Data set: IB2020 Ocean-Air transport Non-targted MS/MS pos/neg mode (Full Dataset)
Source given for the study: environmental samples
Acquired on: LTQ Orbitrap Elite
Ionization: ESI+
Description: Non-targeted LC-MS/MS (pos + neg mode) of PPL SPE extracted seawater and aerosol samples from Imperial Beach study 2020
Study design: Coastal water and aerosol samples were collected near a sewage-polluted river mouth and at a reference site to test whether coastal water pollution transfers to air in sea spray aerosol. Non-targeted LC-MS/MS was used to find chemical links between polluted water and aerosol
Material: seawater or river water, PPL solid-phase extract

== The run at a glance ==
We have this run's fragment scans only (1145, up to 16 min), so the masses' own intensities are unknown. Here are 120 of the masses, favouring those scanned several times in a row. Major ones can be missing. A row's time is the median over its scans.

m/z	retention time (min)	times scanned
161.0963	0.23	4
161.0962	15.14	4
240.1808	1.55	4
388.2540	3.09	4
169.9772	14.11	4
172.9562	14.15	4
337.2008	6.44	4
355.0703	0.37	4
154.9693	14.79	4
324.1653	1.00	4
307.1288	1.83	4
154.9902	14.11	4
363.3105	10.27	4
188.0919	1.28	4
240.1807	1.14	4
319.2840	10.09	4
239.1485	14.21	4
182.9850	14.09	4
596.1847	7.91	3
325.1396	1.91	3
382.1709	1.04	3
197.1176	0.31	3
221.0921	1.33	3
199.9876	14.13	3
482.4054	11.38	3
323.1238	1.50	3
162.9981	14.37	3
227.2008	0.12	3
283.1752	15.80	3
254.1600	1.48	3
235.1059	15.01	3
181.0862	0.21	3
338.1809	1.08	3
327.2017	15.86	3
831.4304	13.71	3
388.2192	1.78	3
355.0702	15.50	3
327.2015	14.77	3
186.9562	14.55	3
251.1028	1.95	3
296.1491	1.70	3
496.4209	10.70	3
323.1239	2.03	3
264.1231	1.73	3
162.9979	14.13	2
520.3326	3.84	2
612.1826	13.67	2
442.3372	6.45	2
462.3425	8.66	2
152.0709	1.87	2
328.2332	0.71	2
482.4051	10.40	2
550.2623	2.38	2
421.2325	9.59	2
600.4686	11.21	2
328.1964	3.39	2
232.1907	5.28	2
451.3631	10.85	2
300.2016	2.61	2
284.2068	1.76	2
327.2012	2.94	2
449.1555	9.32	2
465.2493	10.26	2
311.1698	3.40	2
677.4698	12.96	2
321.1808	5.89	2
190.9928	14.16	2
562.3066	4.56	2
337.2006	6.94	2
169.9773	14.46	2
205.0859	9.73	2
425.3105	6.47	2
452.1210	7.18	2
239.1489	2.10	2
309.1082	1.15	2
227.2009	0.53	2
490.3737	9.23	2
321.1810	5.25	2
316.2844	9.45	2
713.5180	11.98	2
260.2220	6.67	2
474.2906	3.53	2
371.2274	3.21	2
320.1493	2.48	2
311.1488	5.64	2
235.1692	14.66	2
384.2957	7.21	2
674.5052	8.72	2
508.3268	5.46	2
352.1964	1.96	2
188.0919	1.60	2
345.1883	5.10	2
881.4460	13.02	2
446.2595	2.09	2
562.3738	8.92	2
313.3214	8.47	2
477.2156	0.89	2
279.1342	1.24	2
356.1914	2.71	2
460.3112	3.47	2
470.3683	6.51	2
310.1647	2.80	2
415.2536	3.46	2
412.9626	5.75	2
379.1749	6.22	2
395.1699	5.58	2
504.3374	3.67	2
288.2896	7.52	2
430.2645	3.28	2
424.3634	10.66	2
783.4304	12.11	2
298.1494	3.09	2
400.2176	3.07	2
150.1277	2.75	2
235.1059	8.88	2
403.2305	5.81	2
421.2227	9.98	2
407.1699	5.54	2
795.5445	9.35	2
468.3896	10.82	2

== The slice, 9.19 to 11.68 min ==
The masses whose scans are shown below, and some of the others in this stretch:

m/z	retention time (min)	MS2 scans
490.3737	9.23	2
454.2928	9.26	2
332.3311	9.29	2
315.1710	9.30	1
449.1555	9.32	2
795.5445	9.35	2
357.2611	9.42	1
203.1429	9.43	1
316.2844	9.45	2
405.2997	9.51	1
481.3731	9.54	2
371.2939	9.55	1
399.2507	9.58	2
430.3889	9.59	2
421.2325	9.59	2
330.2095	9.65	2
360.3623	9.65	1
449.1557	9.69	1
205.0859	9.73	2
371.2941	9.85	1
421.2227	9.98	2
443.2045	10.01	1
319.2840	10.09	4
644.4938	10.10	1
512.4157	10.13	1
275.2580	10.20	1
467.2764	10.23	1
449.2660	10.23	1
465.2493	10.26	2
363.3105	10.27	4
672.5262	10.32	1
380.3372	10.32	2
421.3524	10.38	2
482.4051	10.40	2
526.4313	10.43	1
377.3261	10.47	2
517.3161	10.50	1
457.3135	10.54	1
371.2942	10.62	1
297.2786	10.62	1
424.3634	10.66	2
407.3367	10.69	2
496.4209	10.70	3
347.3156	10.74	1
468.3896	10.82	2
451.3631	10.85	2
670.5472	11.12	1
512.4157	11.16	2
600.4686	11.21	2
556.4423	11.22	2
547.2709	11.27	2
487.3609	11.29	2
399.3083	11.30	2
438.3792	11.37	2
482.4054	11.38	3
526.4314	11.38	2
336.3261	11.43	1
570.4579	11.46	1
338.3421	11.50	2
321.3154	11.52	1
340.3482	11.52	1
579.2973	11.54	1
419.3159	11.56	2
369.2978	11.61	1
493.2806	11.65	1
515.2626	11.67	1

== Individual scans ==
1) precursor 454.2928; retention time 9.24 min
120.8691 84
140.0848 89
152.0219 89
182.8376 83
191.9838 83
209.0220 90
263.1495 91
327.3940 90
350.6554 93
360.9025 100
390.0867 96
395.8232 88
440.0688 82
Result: Ion formula C21H45NO7P+; adduct and structure open. This scan alone may not settle the call.

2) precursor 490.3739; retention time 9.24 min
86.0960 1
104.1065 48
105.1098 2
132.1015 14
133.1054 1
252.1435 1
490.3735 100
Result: [M+H]+ of C26H51NO7; probably LDGCC 16:0, CCCCCCCCCCCCCCCC(=O)OCC(O)COC(OCC[N+](C)(C)C)C(=O)[O-] or a near isomer. (p = 0.84).
Fragment ions: m/z 104.1065 C5H14NO+ | m/z 132.1015 C6H14NO2+ | m/z 490.3735 C26H52NO7+ (precursor)

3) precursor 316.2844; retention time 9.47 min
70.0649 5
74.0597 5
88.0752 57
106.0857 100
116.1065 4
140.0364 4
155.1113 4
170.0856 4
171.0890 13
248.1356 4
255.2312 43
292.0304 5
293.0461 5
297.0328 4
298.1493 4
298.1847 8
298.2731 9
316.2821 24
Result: [M+H]+ of C18H37NO3; probably N,N-bis(2-hydroxyethyl)tetradecanamide, CCCCCCCCCCCCCC(=O)N(CCO)CCO or a near isomer. (p = 0.71). Likely class: Fatty Acyls.
Fragment ions: m/z 70.0649 C4H8N+ | m/z 74.0597 C3H8NO+ | m/z 88.0752 C4H10NO+ | m/z 106.0857 C4H12NO2+ | m/z 255.2312 C16H31O2+ loss of C2H7NO | m/z 298.2731 C18H36NO2+ loss of H2O | m/z 316.2821 C18H38NO3+ (precursor)

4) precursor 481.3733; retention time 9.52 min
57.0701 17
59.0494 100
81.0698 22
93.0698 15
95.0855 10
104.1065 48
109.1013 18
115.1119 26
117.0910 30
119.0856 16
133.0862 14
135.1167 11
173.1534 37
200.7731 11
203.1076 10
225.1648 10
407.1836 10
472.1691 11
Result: Likely formula C25H52O8 ([M+H]+, ion C25H53O8+). (p = 0.77). Likely class: Organooxygen compounds.
Fragment ions: m/z 57.0701 C4H9+ | m/z 59.0494 C3H7O+ | m/z 81.0698 C6H9+ | m/z 93.0698 C7H9+ | m/z 95.0855 C7H11+ | m/z 109.1013 C8H13+ | m/z 115.1119 C7H15O+ | m/z 117.0910 C6H13O2+ | m/z 119.0856 C9H11+ | m/z 133.0862 C6H13O3+ | m/z 135.1167 C10H15+ | m/z 173.1534 C10H21O2+

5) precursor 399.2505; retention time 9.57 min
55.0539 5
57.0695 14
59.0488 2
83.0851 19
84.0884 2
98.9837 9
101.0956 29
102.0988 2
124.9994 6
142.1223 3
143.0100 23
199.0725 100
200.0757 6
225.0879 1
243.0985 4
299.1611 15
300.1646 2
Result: C18H39O7P, seen as [M+H]+. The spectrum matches Tri(butoxyethyl)phosphate, CCCCOCCOP(=O)(OCCOCCCC)OCCOCCCC (MSI level 2). Compound class: Organic acids and derivatives > Organic phosphoric acids and derivatives.
Fragment ions: m/z 57.0695 C4H9+ | m/z 59.0488 C3H7O+ | m/z 83.0851 C6H11+ | m/z 98.9837 H4O4P+ | m/z 101.0956 C6H13O+ | m/z 124.9994 C2H6O4P+ | m/z 143.0100 C2H8O5P+ | m/z 199.0725 C6H16O5P+ | m/z 225.0879 C8H18O5P+ | m/z 243.0985 C8H20O6P+ | m/z 299.1611 C12H28O6P+

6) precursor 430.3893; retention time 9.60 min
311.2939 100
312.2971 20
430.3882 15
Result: Ion formula probably C25H52NO4+. (p = 0.80).
Fragment ions: m/z 311.2939 C20H39O2+ | m/z 430.3882 C25H52NO4+ (precursor)
Structure candidates, most likely first: bis(2-hydroxyethyl)-methyl-(2-octadecanoyloxyethyl)azanium, CCCCCCCCCCCCCCCCCC(=O)OCC[N+](C)(CCO)CCO as [M]+, p=23% | 2-(2-prop-2-enoxyethoxy)ethyl octadecanoate, C=CCOCCOCCOC(=O)CCCCCCCCCCCCCCCCC as [M+NH4]+, p=7% | not listed, p=70%

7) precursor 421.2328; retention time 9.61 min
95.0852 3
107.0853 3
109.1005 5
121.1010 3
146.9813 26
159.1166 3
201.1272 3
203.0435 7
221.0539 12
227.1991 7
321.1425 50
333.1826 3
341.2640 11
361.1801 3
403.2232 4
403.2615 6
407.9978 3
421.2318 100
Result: Comes out with scan 5, and together they fit one molecule, C18H39O7P, as [M+H]+ there and [M+Na]+ here. [M+Na]+ of C18H39O7P; probably Tri(butoxyethyl)phosphate, CCCCOCCOP(=O)(OCCOCCCC)OCCOCCCC or a near isomer. (p = 0.87). Likely class: Organic phosphoric acids and derivatives.
Fragment ions: m/z 95.0852 C7H11+ | m/z 107.0853 C8H11+ | m/z 109.1005 C8H13+ | m/z 121.1010 C9H13+ | m/z 146.9813 C2H5NaO4P+ | m/z 159.1166 C12H15+ | m/z 201.1272 C14H17O+ | m/z 203.0435 C6H13NaO4P+ | m/z 221.0539 C6H15NaO5P+ | m/z 227.1991 C14H27O2+ | m/z 321.1425 C12H27NaO6P+ | m/z 341.2640 C18H38NaO4+ loss of HPO3 | m/z 421.2318 C18H39NaO7P+ (precursor)
Structure candidates for C18H39O7P [M+Na]+, most likely first: Tri(butoxyethyl)phosphate, CCCCOCCOP(=O)(OCCOCCCC)OCCOCCCC, p=46% | tris(6-hydroxyhexyl) phosphate, O=P(OCCCCCCO)(OCCCCCCO)OCCCCCCO, p=20% | tris[2-(2-methylpropoxy)ethyl] phosphate, CC(C)COCCOP(=O)(OCCOCC(C)C)OCCOCC(C)C, p=6% | CCCCC(O)COP(=O)(OCC(O)CCCC)OCC(O)CCCC (in silico), p=3% | not listed, p=25%

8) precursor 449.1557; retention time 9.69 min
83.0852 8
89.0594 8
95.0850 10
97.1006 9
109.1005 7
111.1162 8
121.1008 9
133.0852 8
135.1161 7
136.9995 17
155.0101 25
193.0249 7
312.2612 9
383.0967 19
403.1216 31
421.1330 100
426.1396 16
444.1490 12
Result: Small ions: 135.1161 C10H15+, 133.0852 C6H13O3+, 121.1008 C9H13+, 111.1162 C8H15+, 109.1005 C8H13+, 97.1006 C7H13+, 95.0850 C7H11+, 89.0594 C4H9O2+, 83.0852 C6H11+. No formula scored well. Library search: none.

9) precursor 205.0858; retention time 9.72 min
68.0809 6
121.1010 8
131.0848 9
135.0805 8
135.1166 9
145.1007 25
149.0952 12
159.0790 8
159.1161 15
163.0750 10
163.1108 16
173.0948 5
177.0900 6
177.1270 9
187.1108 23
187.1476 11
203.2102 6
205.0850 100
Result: Ion formula C12H13O3+; adduct and structure open.

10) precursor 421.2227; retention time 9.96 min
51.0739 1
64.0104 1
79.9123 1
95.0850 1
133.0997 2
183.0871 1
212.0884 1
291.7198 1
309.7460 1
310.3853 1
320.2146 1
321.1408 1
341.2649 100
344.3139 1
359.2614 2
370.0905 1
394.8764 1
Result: Likely formula C18H38O7S ([M+Na]+, ion C18H38NaO7S+). This scan alone may not settle the call. (p = 0.71).
Fragment ions: m/z 341.2649 C18H38NaO4+ loss of SO3
Structure candidates for C18H38O7S [M+Na]+, most likely first: 2-[2-(2-dodecoxyethoxy)ethoxy]ethyl hydrogen sulfate, CCCCCCCCCCCCOCCOCCOCCOS(=O)(=O)O, p=38% | not listed, p=62%

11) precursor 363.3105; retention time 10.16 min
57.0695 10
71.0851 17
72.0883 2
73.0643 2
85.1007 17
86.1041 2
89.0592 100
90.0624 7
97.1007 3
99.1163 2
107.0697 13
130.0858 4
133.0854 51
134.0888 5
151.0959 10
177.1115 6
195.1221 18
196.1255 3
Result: [M+H]+ of C20H42O5; a weak lead is 3,6,9,12-Tetraoxatetracosan-1-ol, CCCCCCCCCCCCOCCOCCOCCOCCO or something close to it. (p = 0.65). Likely class: Organooxygen compounds.
Fragment ions: m/z 57.0695 C4H9+ | m/z 71.0851 C5H11+ | m/z 85.1007 C6H13+ | m/z 107.0697 C4H11O3+ | m/z 151.0959 C6H15O4+ | m/z 195.1221 C8H19O5+

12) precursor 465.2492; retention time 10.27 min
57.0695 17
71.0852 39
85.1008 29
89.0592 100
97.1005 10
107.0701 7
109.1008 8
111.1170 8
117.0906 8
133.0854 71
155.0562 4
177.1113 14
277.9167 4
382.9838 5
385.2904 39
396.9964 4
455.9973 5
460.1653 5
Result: Mass differences fit SO3 to 385.2904. Small ions: 133.0854 C6H13O3+, 117.0906 C6H13O2+, 109.1008 C8H13+, 107.0701 C4H11O3+, 97.1005 C7H13+, 89.0592 C4H9O2+, 85.1008 C6H13+, 71.0852 C5H11+, 57.0695 C4H9+. Ranked ion formulas (unconfirmed): C25H37O8+, score 0.11. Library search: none.

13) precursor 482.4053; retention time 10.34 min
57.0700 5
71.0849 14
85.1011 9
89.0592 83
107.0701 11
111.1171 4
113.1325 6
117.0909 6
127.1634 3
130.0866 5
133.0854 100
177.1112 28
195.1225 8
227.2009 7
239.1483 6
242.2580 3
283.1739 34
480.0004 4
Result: Likely formula C25H52O7 ([M+NH4]+, ion C25H56NO7+). (p = 0.87). Likely class: Organooxygen compounds.
Fragment ions: m/z 57.0700 C4H9+ | m/z 71.0849 C5H11+ | m/z 85.1011 C6H13+ | m/z 107.0701 C4H11O3+ | m/z 113.1325 C8H17+ | m/z 117.0909 C6H13O2+ | m/z 195.1225 C8H19O5+ | m/z 239.1483 C10H23O6+ | m/z 283.1739 C12H27O7+
Structure candidates for C25H52O7 [M+NH4]+, most likely first: CCCCCCCCCCCCCOCCOCCOCCOCCOCCOCCO, p=27% | CCCCCCCCCCCC(C)OCCOCCOCCOCCOCCOCCO (in silico), p=8% | not listed, p=65%

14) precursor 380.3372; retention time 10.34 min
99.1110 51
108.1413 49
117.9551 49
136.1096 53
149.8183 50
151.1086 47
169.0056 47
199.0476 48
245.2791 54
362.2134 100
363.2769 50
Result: Ion formula C20H46NO5+; adduct and structure open. This scan alone may not settle the call.

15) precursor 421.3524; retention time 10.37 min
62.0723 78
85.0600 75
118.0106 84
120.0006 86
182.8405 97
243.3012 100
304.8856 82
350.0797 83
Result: Ion formula C23H49O6+; adduct and structure open. This scan alone may not settle the call.

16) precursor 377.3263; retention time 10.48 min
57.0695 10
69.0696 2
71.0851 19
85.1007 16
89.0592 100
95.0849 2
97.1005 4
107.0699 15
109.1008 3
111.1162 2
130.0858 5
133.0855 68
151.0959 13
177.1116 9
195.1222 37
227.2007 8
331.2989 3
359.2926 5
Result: [M+H]+ of C21H44O5; a weak lead is 2-[2-[2-(2-tridecoxyethoxy)ethoxy]ethoxy]ethanol, CCCCCCCCCCCCCOCCOCCOCCOCCO or something close to it. (p = 0.57). Likely class: Organooxygen compounds.
Fragment ions: m/z 57.0695 C4H9+ | m/z 71.0851 C5H11+ | m/z 85.1007 C6H13+ | m/z 107.0699 C4H11O3+ | m/z 151.0959 C6H15O4+ | m/z 195.1222 C8H19O5+

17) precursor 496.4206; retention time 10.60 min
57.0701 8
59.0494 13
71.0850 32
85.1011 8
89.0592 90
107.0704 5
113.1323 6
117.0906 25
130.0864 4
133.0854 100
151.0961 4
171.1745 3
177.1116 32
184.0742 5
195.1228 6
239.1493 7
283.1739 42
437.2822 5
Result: Likely formula C26H54O7 ([M+NH4]+, ion C26H58NO7+). (p = 0.87).
Fragment ions: m/z 57.0701 C4H9+ | m/z 59.0494 C3H7O+ | m/z 71.0850 C5H11+ | m/z 85.1011 C6H13+ | m/z 107.0704 C4H11O3+ | m/z 113.1323 C8H17+ | m/z 117.0906 C6H13O2+ | m/z 151.0961 C6H15O4+ | m/z 195.1228 C8H19O5+ | m/z 283.1739 C12H27O7+

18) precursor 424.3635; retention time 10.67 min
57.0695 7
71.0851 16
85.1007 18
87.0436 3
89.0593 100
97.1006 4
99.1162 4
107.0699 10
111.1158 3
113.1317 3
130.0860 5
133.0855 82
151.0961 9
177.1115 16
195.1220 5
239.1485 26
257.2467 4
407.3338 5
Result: [M+NH4]+ of C22H46O6; probably Laureth-5, CCCCCCCCCCCCOCCOCCOCCOCCOCCO or a near isomer. (p = 0.80). Likely class: Organooxygen compounds.
Fragment ions: m/z 57.0695 C4H9+ | m/z 71.0851 C5H11+ | m/z 85.1007 C6H13+ | m/z 97.1006 C7H13+ | m/z 99.1162 C7H15+ | m/z 107.0699 C4H11O3+ | m/z 151.0961 C6H15O4+ | m/z 195.1220 C8H19O5+ | m/z 239.1485 C10H23O6+

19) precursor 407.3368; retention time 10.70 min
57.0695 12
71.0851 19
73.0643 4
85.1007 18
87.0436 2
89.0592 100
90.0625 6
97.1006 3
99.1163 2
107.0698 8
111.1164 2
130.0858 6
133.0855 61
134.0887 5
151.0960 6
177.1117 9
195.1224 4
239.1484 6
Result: Appears at about the same time as scan 18, and together they fit one molecule, C22H46O6, as [M+NH4]+ there and [M+H]+ here. Laureth-5, C22H46O6, [M+H]+, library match (level 2). SMILES CCCCCCCCCCCCOCCOCCOCCOCCOCCO Chain isomers are possible. Class: Organic oxygen compounds > Organooxygen compounds.
Fragment ions: m/z 57.0695 C4H9+ | m/z 71.0851 C5H11+ | m/z 73.0643 C4H9O+ | m/z 85.1007 C6H13+ | m/z 87.0436 C4H7O2+ | m/z 97.1006 C7H13+ | m/z 99.1163 C7H15+ | m/z 111.1164 C8H15+ | m/z 151.0960 C6H15O4+ | m/z 195.1224 C8H19O5+ | m/z 239.1484 C10H23O6+

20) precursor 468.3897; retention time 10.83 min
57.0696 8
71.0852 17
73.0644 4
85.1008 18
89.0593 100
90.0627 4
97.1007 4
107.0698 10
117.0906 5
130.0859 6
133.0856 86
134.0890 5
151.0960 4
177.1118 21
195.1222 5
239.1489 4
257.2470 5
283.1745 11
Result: Likely formula C24H50O7 ([M+NH4]+, ion C24H54NO7+). (p = 0.81). Likely class: Organooxygen compounds.
Fragment ions: m/z 57.0696 C4H9+ | m/z 71.0852 C5H11+ | m/z 85.1008 C6H13+ | m/z 107.0698 C4H11O3+ | m/z 117.0906 C6H13O2+ | m/z 195.1222 C8H19O5+ | m/z 239.1489 C10H23O6+ | m/z 257.2470 C16H33O2+ | m/z 283.1745 C12H27O7+
Structure candidates for C24H50O7 [M+NH4]+, most likely first: Hexaethylene glycol monododecyl ether, CCCCCCCCCCCCOCCOCCOCCOCCOCCOCCO, p=38% | CCCCCCCCCCC(C)OCCOCCOCCOCCOCCOCCO (in silico), p=5% | not listed, p=57%

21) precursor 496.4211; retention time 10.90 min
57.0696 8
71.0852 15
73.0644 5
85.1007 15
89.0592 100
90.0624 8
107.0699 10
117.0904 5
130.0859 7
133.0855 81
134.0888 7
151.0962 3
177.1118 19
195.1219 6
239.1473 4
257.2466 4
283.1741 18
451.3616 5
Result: Likely formula C26H54O7 ([M+NH4]+, ion C26H58NO7+). (p = 0.87).
Fragment ions: m/z 57.0696 C4H9+ | m/z 71.0852 C5H11+ | m/z 73.0644 C4H9O+ | m/z 85.1007 C6H13+ | m/z 107.0699 C4H11O3+ | m/z 117.0904 C6H13O2+ | m/z 195.1219 C8H19O5+ | m/z 239.1473 C10H23O6+ | m/z 283.1741 C12H27O7+ | m/z 451.3616 C24H51O7+ loss of C2H7N

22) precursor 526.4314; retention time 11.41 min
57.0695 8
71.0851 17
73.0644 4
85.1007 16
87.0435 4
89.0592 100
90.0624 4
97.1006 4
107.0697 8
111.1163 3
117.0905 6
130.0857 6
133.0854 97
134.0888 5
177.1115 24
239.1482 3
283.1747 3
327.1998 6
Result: [M+NH4]+ of C27H56O8; a weak lead is CCCCCCCCCCCCCOCCOCCOCCOCCOCCOCCOCCO or something close to it. (p = 0.68). Likely class: Organooxygen compounds.
Fragment ions: m/z 57.0695 C4H9+ | m/z 71.0851 C5H11+ | m/z 85.1007 C6H13+ | m/z 107.0697 C4H11O3+ | m/z 117.0905 C6H13O2+ | m/z 327.1998 C14H31O8+

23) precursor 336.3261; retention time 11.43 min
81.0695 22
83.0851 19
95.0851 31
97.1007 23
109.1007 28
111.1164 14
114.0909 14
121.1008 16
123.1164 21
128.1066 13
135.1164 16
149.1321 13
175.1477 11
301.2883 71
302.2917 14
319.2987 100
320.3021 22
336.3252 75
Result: A weak lead: FA 22:2 amide, C22H41NO, [M+H]+. (p = 0.62).
Fragment ions: m/z 81.0695 C6H9+ | m/z 83.0851 C6H11+ | m/z 95.0851 C7H11+ | m/z 97.1007 C7H13+ | m/z 109.1007 C8H13+ | m/z 111.1164 C8H15+ | m/z 114.0909 C6H12NO+ | m/z 121.1008 C9H13+ | m/z 123.1164 C9H15+ | m/z 128.1066 C7H14NO+ | m/z 135.1164 C10H15+ | m/z 149.1321 C11H17+ | m/z 175.1477 C13H19+ | m/z 301.2883 C22H37+ loss of H2O + NH3 | m/z 319.2987 C22H39O+ loss of NH3 | m/z 336.3252 C22H42NO+ (precursor)

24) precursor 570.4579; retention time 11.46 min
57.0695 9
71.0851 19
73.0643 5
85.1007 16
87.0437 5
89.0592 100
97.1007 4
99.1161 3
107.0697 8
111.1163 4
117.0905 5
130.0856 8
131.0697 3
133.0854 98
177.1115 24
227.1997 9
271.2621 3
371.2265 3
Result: Ion formula C29H64NO9+; adduct and structure open. (p = 1.00). Likely class: Organooxygen compounds.
Fragment ions: m/z 57.0695 C4H9+ | m/z 71.0851 C5H11+ | m/z 73.0643 C4H9O+ | m/z 85.1007 C6H13+ | m/z 87.0437 C4H7O2+ | m/z 89.0592 C4H9O2+ | m/z 107.0697 C4H11O3+ | m/z 117.0905 C6H13O2+ | m/z 133.0854 C6H13O3+ | m/z 177.1115 C8H17O4+ | m/z 227.1997 C14H27O2+

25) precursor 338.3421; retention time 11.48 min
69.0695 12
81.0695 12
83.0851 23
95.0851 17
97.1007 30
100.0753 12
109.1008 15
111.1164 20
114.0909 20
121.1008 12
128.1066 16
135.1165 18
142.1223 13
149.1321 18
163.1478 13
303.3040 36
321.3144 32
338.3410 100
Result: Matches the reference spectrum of FA 22:1 amide: C22H43NO, ion [M+H]+. Class: fatty acid amide.
Fragment ions: m/z 69.0695 C5H9+ | m/z 81.0695 C6H9+ | m/z 83.0851 C6H11+ | m/z 95.0851 C7H11+ | m/z 97.1007 C7H13+ | m/z 100.0753 C5H10NO+ | m/z 109.1008 C8H13+ | m/z 111.1164 C8H15+ | m/z 114.0909 C6H12NO+ | m/z 121.1008 C9H13+ | m/z 128.1066 C7H14NO+ | m/z 135.1165 C10H15+ | m/z 142.1223 C8H16NO+ | m/z 149.1321 C11H17+ | m/z 163.1478 C12H19+ | m/z 303.3040 C22H39+ loss of H2O + NH3 | m/z 321.3144 C22H41O+ loss of NH3 | m/z 338.3410 C22H44NO+ (precursor)

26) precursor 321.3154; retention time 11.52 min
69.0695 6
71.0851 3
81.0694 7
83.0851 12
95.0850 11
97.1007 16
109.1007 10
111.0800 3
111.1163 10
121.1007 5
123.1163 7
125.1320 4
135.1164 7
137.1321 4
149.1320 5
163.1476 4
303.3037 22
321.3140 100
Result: Comes out with scan 25, and the two masses fit one molecule, C22H43NO, as [M+H]+ there and [M+H-NH3]+ here. The ion is then C22H41O+.
Fragment ions: m/z 69.0695 C5H9+ | m/z 71.0851 C5H11+ | m/z 81.0694 C6H9+ | m/z 83.0851 C6H11+ | m/z 95.0850 C7H11+ | m/z 97.1007 C7H13+ | m/z 109.1007 C8H13+ | m/z 111.0800 C7H11O+ | m/z 111.1163 C8H15+ | m/z 121.1007 C9H13+ | m/z 123.1163 C9H15+ | m/z 125.1320 C9H17+ | m/z 135.1164 C10H15+ | m/z 137.1321 C10H17+ | m/z 149.1320 C11H17+ | m/z 163.1476 C12H19+ | m/z 303.3037 C22H39+ loss of H2O | m/z 321.3140 C22H41O+ (precursor)

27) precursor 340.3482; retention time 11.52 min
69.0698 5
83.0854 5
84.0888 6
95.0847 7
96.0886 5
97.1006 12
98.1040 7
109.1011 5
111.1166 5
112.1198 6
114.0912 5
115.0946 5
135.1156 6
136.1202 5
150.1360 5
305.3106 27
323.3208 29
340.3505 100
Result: Mass differences fit NH3 to 323.3208, H2O + NH3 to 305.3106. Small ions: 114.0912 C6H12NO+, 111.1166 C8H15+, 109.1011 C8H13+, 97.1006 C7H13+, 83.0854 C6H11+, 69.0698 C5H9+. No formula scored well. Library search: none.

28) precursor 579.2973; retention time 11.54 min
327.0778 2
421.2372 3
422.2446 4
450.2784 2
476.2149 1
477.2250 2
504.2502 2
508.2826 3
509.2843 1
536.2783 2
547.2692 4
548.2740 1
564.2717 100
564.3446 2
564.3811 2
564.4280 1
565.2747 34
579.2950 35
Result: Likely formula C35H38N4O4 ([M+H]+, ion C35H39N4O4+). (p = 0.73).
Fragment ions: m/z 564.2717 C34H36N4O4+• | m/z 579.2950 C35H39N4O4+ (precursor)
Structure candidates for C35H38N4O4 [M+H]+, most likely first: CCC1=C(C)C2=NC1=CC1=C(C)C3=C(O)CC(=C4NC(=C(C)C5=NC(=C2)C(C(C)=O)=C5C)C(C)C4CCC(=O)OC)C3=N1, p=14% | CCC(O)=C1C2=NC(=C1C)C=C1NC(=C3CC(=O)C4=C(C)C(=CC5=NC(=C2)C(C)=C5CC)N=C34)C(CCC(=O)OC)C1C, p=9% | not listed, p=77%

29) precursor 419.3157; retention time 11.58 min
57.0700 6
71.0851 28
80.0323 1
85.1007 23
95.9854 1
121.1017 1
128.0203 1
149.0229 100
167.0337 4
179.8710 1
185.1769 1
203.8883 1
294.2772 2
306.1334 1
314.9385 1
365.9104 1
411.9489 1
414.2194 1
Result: Ranked ion formulas (unconfirmed): C26H43O4+, score 0.90. Top candidate: [M+H]+ of C26H42O4. Under C26H43O4+: fragment formulas: 167.0337 C8H7O4+, 149.0229 C8H5O3+, 85.1007 C6H13+, 71.0851 C5H11+, 57.0700 C4H9+. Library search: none.

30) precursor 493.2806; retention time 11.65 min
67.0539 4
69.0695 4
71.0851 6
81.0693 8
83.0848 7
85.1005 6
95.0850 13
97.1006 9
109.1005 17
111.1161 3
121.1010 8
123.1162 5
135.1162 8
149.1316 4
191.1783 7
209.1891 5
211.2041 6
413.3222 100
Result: Ion formula probably C22H46NaO8S+. (p = 0.68).
Fragment ions: m/z 71.0851 C5H11+ | m/z 81.0693 C6H9+ | m/z 83.0848 C6H11+ | m/z 85.1005 C6H13+ | m/z 95.0850 C7H11+ | m/z 97.1006 C7H13+ | m/z 109.1005 C8H13+ | m/z 121.1010 C9H13+ | m/z 123.1162 C9H15+ | m/z 135.1162 C10H15+ | m/z 149.1316 C11H17+ | m/z 191.1783 C14H23+ | m/z 209.1891 C14H25O+ | m/z 211.2041 C14H27O+ | m/z 413.3222 C22H46NaO5+ loss of SO3
Structure candidates for C22H46O8S [M+Na]+, most likely first: CCCCCCCCCCCCCCOCCOCCOCCOCCOS(=O)(=O)O, p=17% | CCCCCCCCCCCCCCCCOCC(O)COCC(O)COS(=O)(=O)O (in silico), p=3% | not listed, p=80%

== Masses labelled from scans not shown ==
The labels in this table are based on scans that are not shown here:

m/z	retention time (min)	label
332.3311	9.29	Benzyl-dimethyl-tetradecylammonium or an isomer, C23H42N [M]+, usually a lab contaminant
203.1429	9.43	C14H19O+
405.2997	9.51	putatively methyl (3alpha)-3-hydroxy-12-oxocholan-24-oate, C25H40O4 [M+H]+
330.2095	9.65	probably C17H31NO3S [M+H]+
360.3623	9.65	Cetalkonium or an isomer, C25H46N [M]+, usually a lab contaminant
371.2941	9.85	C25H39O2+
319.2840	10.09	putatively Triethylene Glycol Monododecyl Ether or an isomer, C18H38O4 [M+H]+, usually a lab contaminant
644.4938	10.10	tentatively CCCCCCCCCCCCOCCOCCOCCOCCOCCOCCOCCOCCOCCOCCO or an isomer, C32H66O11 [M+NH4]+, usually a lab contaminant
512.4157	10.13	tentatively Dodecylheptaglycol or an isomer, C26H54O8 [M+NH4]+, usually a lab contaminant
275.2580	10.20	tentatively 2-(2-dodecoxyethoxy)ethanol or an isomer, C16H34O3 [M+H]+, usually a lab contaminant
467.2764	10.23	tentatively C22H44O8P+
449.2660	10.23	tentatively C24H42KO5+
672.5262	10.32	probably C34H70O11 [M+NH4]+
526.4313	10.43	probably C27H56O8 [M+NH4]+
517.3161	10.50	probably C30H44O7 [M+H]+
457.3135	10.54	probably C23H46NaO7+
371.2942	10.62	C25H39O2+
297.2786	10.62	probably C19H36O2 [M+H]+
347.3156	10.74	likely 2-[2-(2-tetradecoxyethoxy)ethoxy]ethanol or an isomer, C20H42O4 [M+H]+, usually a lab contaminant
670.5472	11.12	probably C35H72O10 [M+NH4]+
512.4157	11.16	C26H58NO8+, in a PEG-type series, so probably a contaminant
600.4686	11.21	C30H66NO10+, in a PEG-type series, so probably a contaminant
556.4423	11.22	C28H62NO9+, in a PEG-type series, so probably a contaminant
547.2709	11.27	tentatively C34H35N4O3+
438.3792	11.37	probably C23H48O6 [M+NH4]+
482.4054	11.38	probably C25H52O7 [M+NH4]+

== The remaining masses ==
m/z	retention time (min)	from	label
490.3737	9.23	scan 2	likely LDGCC 16:0 or an isomer, C26H51NO7 [M+H]+
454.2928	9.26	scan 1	probably C21H45NO7P+
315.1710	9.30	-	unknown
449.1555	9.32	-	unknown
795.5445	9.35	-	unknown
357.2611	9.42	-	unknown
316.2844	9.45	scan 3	likely N,N-bis(2-hydroxyethyl)tetradecanamide or an isomer, C18H37NO3 [M+H]+, usually a lab contaminant
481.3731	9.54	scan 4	probably C25H52O8 [M+H]+
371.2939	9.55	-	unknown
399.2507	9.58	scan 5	putatively Tri(butoxyethyl)phosphate, C18H39O7P [M+H]+, usually a lab contaminant
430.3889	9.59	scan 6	tentatively C25H52NO4+
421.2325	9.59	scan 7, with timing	probably [M+Na]+ of the molecule that gives 399.2507 (putatively Tri(butoxyethyl)phosphate), usually a lab contaminant
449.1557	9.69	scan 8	unknown
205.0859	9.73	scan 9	probably C12H13O3+
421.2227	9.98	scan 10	probably C18H38O7S [M+Na]+
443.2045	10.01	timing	probably [M+2Na-H]+ of the molecule that gives 421.2227 (C18H38O7S)
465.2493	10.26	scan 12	unknown
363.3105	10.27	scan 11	tentatively 3,6,9,12-Tetraoxatetracosan-1-ol or an isomer, C20H42O5 [M+H]+, usually a lab contaminant
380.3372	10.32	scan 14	probably C20H46NO5+, in a PEG-type series, so probably a contaminant
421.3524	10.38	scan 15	probably C23H49O6+
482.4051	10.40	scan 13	probably C25H52O7 [M+NH4]+
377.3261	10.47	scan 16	tentatively 2-[2-[2-(2-tridecoxyethoxy)ethoxy]ethoxy]ethanol or an isomer, C21H44O5 [M+H]+, usually a lab contaminant
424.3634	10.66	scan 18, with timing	probably [M+NH4]+ of the molecule that gives 407.3367 (putatively Laureth-5 or an isomer), usually a lab contaminant
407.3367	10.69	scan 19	putatively Laureth-5 or an isomer, C22H46O6 [M+H]+, usually a lab contaminant
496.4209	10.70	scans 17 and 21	probably C26H54O7 [M+NH4]+
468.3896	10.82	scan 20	probably C24H50O7 [M+NH4]+, in a PEG-type series, so probably a contaminant
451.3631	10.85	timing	probably [M+H]+ of the molecule that gives 468.3896 (C24H50O7), in a PEG-type series, so probably a contaminant
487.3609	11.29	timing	probably [M+Na]+ of the molecule that gives 482.4054 (C25H52O7)
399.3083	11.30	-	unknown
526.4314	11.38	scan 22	tentatively CCCCCCCCCCCCCOCCOCCOCCOCCOCCOCCOCCO or an isomer, C27H56O8 [M+NH4]+, usually a lab contaminant
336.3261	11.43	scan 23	tentatively FA 22:2 amide, C22H41NO [M+H]+, usually a lab contaminant
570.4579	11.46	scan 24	C29H64NO9+
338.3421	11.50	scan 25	putatively FA 22:1 amide, C22H43NO [M+H]+, usually a lab contaminant
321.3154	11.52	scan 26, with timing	probably [M+H-NH3]+ of the molecule that gives 338.3421 (putatively FA 22:1 amide), usually a lab contaminant
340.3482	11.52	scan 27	unknown
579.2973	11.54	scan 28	probably C35H38N4O4 [M+H]+
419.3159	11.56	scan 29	unknown
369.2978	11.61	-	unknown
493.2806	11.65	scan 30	tentatively C22H46NaO8S+
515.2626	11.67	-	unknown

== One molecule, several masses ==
- At 9.58 min, 2 masses probably come from one molecule, putatively Tri(butoxyethyl)phosphate (C18H39O7P), usually a lab contaminant: 399.2507 [M+H]+ and 421.2325 [M+Na]+.
- At 9.98 min, 2 masses probably come from one molecule, C18H38O7S: 421.2227 [M+Na]+ and 443.2045 [M+2Na-H]+.
- At 10.69 min, 2 masses probably come from one molecule, putatively Laureth-5 or an isomer (C22H46O6), usually a lab contaminant: 407.3367 [M+H]+ and 424.3634 [M+NH4]+.
- At 10.82 min, 2 masses probably come from one molecule, C24H50O7, in a PEG-type series, so probably a contaminant: 468.3896 [M+NH4]+ and 451.3631 [M+H]+.
- At 11.38 min, 2 masses probably come from one molecule, C25H52O7: 482.4054 [M+NH4]+ and 487.3609 [M+Na]+.
- At 11.50 min, 2 masses probably come from one molecule, putatively FA 22:1 amide (C22H43NO), usually a lab contaminant: 338.3421 [M+H]+ and 321.3154 [M+H-NH3]+.